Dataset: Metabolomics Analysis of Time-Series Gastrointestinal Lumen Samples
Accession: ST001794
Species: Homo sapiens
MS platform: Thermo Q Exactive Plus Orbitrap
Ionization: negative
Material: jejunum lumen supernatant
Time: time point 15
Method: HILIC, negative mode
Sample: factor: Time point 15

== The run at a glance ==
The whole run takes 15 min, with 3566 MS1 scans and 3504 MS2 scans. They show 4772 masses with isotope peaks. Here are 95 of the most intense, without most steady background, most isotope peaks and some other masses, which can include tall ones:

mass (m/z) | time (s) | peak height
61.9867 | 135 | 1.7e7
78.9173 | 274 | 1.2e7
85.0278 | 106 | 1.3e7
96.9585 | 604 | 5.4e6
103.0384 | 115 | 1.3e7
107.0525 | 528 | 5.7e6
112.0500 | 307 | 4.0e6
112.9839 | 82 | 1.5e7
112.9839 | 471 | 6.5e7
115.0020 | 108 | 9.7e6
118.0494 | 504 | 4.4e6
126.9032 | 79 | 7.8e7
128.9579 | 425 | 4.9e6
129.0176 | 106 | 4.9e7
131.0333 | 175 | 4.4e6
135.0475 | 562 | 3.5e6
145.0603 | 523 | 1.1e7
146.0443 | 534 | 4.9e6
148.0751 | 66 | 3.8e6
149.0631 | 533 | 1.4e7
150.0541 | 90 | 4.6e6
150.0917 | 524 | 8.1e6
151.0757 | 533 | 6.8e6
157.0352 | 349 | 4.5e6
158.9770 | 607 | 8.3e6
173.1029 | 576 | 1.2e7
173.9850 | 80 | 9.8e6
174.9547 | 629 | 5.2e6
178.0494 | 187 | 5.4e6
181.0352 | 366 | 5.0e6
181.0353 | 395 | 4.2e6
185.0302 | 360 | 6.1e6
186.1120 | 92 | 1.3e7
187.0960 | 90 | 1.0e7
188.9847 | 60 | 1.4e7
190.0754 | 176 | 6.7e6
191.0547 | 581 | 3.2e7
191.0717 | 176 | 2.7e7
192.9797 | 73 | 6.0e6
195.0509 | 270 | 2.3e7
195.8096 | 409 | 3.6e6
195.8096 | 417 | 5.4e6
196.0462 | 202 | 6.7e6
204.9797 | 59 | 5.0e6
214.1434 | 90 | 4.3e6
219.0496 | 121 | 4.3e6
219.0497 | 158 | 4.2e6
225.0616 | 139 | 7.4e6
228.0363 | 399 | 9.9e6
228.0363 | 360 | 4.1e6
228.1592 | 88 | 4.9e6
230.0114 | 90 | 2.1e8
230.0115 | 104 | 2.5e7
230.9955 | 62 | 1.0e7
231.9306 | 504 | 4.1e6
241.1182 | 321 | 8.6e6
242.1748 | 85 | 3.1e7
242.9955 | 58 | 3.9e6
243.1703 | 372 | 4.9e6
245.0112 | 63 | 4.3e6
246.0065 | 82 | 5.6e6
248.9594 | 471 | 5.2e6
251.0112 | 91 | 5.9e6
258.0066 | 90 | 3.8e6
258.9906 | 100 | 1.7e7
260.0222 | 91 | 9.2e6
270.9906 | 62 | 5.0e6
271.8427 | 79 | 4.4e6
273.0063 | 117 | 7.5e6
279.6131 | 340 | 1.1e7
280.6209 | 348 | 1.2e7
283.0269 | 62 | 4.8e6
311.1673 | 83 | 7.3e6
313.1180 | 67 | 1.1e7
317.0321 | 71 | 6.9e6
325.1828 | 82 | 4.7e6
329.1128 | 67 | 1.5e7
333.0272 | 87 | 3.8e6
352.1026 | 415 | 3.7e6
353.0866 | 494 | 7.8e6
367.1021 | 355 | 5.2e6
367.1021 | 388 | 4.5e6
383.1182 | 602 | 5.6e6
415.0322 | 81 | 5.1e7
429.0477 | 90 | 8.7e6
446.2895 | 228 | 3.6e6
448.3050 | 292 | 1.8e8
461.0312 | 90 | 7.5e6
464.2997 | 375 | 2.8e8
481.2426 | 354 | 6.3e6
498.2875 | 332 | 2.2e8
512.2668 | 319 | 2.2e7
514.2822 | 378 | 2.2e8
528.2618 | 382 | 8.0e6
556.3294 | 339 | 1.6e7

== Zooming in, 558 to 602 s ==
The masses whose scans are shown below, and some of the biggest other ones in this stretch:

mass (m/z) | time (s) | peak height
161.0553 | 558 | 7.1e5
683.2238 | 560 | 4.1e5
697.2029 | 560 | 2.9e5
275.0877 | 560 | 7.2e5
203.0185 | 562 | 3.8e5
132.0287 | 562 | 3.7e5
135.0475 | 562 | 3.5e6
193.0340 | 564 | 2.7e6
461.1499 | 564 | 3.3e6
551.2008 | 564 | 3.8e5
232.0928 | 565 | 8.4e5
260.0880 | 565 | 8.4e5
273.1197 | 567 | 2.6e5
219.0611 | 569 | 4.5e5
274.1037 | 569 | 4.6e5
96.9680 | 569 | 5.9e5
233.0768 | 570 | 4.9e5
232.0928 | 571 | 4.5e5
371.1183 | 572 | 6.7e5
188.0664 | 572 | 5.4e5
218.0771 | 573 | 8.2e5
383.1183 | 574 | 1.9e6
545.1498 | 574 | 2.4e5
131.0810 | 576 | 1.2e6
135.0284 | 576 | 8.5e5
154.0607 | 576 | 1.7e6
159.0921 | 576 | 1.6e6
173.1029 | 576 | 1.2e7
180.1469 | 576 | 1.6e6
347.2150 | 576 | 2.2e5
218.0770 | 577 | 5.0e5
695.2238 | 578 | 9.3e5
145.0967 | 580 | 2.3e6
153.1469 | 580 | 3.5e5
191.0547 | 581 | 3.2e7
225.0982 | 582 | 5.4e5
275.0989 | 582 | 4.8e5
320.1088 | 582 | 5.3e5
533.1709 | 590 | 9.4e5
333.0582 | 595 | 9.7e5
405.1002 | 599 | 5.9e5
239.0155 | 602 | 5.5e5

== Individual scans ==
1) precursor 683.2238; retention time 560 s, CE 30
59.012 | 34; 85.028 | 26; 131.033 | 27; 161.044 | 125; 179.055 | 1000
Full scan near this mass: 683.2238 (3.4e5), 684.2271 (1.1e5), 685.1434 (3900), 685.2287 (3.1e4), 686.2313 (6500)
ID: Best ion formula, uncertain: C24H43O22-.
Annotated peaks:
  161.044 C6H9O5-
  179.055 C6H11O6-

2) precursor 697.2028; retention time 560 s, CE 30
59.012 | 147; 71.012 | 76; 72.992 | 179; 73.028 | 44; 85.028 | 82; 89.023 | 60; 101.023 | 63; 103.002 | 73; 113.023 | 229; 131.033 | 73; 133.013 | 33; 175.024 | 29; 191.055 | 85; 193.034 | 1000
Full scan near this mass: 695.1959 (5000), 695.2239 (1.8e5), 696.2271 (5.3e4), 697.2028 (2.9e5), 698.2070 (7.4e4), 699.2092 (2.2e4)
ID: By mass alone: 113.023 C5H5O3-, 103.002 C3H3O4-, 101.023 C4H5O3-, 89.023 C3H5O3-, 85.028 C4H5O2-, 72.992 C2HO3-. Possible markers: 113.023 (hexuronic acid or hexose fragment). Formula candidates: C25H37N4O19- 0.16.

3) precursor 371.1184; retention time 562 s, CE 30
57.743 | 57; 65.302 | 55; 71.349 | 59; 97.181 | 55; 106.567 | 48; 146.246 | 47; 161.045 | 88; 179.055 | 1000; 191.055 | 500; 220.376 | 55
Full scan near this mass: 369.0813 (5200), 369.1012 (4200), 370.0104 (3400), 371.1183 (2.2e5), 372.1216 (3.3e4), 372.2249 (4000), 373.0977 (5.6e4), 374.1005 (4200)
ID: Ion formula C13H23O12-; adduct and structure open.
Annotated peaks:
  161.045 C6H9O5-
  179.055 C6H11O6-
  191.055 C7H11O6-

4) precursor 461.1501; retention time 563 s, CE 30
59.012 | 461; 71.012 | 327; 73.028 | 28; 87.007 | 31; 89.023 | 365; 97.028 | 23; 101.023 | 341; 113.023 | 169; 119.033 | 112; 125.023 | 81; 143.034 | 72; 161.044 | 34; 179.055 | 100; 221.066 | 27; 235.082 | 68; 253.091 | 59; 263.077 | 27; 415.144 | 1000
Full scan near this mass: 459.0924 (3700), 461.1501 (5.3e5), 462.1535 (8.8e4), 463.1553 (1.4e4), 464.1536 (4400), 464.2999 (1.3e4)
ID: Ion formula C16H29O15-; adduct and structure open.
Annotated peaks:
  59.012 C2H3O2-
  71.012 C3H3O2-
  89.023 C3H5O3-
  101.023 C4H5O3-
  113.023 C5H5O3-
  119.033 C4H7O4-
  125.023 C6H5O3-
  143.034 C6H7O4-
  179.055 C6H11O6-
  253.091 C9H17O8-

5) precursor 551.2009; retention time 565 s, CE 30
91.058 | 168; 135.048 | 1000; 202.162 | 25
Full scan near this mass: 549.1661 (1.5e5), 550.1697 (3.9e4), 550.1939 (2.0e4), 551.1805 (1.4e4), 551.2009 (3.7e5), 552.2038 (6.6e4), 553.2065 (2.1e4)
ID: Formula candidates: C21H35N4O11S- 0.44.

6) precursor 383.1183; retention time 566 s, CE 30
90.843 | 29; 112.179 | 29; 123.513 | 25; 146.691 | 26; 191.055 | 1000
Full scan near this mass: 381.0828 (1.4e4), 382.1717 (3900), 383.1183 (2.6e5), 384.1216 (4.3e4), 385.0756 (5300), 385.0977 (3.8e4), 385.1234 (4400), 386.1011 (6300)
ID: Best ion formula, uncertain: C14H23O12-. A better scan would help confirm this.
Annotated peaks:
  191.055 C7H11O6-

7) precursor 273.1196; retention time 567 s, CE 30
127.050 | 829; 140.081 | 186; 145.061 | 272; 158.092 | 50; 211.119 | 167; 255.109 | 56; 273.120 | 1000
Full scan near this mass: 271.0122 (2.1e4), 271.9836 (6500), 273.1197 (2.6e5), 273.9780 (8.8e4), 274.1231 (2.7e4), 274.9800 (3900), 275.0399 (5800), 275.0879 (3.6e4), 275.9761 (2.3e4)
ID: Formula candidates: C10H17N4O5- 0.77. If right, neutral C10H18N4O5, [M-H]-. Under C10H17N4O5-: fragments: 158.092 C6H12N3O2-, 145.061 C5H9N2O3-, 140.081 C6H10N3O-, 127.050 C5H7N2O2-.

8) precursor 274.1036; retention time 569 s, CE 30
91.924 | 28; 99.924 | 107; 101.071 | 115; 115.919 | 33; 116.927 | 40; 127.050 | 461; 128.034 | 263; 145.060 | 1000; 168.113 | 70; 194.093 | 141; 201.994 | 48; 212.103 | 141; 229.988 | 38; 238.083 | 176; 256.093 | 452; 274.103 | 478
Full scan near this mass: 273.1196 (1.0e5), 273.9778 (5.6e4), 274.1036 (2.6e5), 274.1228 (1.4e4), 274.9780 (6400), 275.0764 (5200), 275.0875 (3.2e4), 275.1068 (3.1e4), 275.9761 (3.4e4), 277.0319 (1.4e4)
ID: Ion formula C10H16N3O6-; adduct and structure open. Class: Carboxylic acids and derivatives. A better scan would help confirm this.
Annotated peaks:
  101.071 C4H9N2O-
  127.050 C5H7N2O2-
  128.034 C5H6NO3-
  145.060 C5H9N2O3-
  168.113 C8H14N3O-
  274.103 precursor

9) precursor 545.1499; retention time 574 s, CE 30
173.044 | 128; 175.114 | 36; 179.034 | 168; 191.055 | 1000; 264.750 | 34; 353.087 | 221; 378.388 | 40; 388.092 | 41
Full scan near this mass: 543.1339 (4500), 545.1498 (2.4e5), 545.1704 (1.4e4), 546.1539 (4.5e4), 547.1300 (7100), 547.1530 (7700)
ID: Best ion formula, uncertain: C23H29O15-.
Annotated peaks:
  173.044 C7H9O5-
  179.034 C9H7O4-
  191.055 C7H11O6-

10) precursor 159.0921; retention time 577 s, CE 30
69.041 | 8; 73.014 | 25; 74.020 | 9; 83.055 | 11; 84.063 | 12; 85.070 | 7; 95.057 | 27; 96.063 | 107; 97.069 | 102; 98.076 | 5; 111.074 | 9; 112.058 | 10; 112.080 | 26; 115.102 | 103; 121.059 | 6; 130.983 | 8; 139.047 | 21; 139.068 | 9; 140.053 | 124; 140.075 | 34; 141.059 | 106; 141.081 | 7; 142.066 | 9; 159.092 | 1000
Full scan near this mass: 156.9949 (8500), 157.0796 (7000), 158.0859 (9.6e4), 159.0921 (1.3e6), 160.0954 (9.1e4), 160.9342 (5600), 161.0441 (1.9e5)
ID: Mass differences fit CO2 to 115.102. By mass alone: 142.066 C10H8N-.

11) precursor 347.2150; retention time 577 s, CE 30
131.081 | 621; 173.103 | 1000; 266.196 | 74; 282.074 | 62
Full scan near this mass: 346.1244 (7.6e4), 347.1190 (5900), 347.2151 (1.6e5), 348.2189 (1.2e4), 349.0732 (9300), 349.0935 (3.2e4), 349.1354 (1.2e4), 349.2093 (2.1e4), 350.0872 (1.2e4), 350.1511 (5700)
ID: Ion formula C12H27N8O4-; adduct and structure open. A better scan would help confirm this.
Annotated peaks:
  131.081 C5H11N2O2-
  173.103 C6H13N4O2-

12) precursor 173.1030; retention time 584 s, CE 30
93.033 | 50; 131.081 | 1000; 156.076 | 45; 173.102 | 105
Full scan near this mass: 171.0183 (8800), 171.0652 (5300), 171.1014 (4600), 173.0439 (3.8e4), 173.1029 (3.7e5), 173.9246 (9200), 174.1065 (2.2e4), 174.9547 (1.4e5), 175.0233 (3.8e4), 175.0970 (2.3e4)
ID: [M-H]- of C6H14N4O2; best candidate, uncertain: Arginine, NC(N)=NCCCC(N)C(=O)O.
Chance of each structure for C6H14N4O2 [M-H]-:
  0.64 Arginine, NC(N)=NCCCC(N)C(=O)O
  0.36 not listed
Annotated peaks:
  131.081 C5H11N2O2- (loss of CH2N2)
  156.076 C6H10N3O2- (loss of NH3)
  173.102 precursor

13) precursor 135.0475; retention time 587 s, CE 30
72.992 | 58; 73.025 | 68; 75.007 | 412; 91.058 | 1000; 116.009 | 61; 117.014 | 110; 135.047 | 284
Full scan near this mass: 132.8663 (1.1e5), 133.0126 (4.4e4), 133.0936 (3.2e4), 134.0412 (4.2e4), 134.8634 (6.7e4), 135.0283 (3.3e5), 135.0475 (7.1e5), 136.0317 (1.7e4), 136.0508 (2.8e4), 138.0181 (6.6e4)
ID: Mass differences fit CO2 to 91.058.

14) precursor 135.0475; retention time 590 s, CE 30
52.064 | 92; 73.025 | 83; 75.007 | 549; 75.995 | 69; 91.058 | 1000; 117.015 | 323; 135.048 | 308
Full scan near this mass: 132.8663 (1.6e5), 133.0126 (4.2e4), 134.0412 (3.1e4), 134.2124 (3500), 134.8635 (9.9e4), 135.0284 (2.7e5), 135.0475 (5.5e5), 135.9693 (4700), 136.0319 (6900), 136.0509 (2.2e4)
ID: Mass differences fit CO2 to 91.058.

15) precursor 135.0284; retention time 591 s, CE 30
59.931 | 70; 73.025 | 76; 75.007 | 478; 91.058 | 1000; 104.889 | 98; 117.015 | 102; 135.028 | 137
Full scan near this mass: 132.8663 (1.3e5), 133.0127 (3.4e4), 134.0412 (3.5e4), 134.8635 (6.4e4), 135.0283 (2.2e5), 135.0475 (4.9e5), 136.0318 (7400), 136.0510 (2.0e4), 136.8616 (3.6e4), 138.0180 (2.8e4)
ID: Mass differences fit C2H4O2 to 75.007. By mass alone: 75.007 C2H3O3-. The spectrum may be mixed.

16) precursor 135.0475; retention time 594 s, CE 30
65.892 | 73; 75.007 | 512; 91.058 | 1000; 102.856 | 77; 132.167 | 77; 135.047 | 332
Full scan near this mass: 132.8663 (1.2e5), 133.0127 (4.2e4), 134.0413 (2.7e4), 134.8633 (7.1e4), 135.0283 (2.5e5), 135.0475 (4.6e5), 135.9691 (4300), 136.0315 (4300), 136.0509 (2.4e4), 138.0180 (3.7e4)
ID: Mass differences fit CO2 to 91.058.

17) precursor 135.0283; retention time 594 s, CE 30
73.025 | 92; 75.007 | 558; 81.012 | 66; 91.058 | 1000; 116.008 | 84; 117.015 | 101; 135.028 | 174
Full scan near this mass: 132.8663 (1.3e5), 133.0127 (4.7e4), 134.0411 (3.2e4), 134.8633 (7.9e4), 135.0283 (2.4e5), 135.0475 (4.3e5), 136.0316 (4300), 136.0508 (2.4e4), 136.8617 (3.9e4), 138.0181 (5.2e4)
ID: Mass differences fit C2H4O2 to 75.007. By mass alone: 75.007 C2H3O3-. The spectrum may be mixed.

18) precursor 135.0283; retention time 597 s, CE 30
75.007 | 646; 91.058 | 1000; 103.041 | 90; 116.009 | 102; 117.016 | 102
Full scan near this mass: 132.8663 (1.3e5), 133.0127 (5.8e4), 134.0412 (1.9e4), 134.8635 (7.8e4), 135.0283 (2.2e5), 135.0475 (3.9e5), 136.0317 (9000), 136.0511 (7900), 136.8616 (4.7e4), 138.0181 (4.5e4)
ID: Mass differences fit C2H4O2 to 75.007. By mass alone: 75.007 C2H3O3-. The spectrum may be mixed.

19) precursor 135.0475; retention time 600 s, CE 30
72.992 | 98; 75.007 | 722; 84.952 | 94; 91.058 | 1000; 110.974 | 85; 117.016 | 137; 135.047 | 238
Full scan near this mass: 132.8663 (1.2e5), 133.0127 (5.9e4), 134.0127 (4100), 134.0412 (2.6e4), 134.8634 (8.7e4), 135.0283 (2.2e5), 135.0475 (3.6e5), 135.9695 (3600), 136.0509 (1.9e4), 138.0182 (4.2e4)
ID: Mass differences fit CO2 to 91.058.

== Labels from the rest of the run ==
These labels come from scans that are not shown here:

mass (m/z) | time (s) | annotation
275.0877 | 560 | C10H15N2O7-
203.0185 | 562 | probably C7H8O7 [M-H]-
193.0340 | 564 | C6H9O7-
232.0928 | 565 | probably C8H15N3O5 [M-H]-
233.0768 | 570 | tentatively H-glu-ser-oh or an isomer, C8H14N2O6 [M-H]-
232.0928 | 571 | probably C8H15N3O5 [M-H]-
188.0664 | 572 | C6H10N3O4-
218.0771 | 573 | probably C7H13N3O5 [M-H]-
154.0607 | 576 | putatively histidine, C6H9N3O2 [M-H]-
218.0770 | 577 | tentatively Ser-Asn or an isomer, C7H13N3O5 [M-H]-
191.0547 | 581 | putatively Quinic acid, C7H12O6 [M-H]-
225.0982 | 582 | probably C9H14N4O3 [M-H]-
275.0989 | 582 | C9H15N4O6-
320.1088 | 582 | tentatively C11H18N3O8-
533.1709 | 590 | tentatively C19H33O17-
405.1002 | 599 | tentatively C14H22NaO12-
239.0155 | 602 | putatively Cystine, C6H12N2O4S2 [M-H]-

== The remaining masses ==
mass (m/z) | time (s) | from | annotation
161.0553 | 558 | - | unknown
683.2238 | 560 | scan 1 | tentatively C24H43O22-
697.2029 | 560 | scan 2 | unknown
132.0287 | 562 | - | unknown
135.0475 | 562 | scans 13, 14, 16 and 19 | unknown
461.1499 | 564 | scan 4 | C16H29O15-
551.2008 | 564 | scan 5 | unknown
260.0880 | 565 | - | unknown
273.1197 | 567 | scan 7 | unknown
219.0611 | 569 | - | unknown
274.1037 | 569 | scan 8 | probably C10H16N3O6-
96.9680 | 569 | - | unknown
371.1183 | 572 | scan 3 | C13H23O12-
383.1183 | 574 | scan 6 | tentatively C14H23O12-
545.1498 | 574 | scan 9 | tentatively C23H29O15-
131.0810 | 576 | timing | probably an in-source fragment of the molecule that gives 173.1029 (tentatively Arginine)
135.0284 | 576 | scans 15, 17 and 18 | unknown
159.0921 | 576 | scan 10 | unknown
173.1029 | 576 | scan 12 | tentatively Arginine, C6H14N4O2 [M-H]-
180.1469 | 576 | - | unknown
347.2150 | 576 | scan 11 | probably C12H27N8O4-
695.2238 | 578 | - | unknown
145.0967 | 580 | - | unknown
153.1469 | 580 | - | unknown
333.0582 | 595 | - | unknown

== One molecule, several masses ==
- At 576 s, 2 masses probably come from one molecule, tentatively Arginine (C6H14N4O2): 173.1029 [M-H]- and 131.0810 fragment.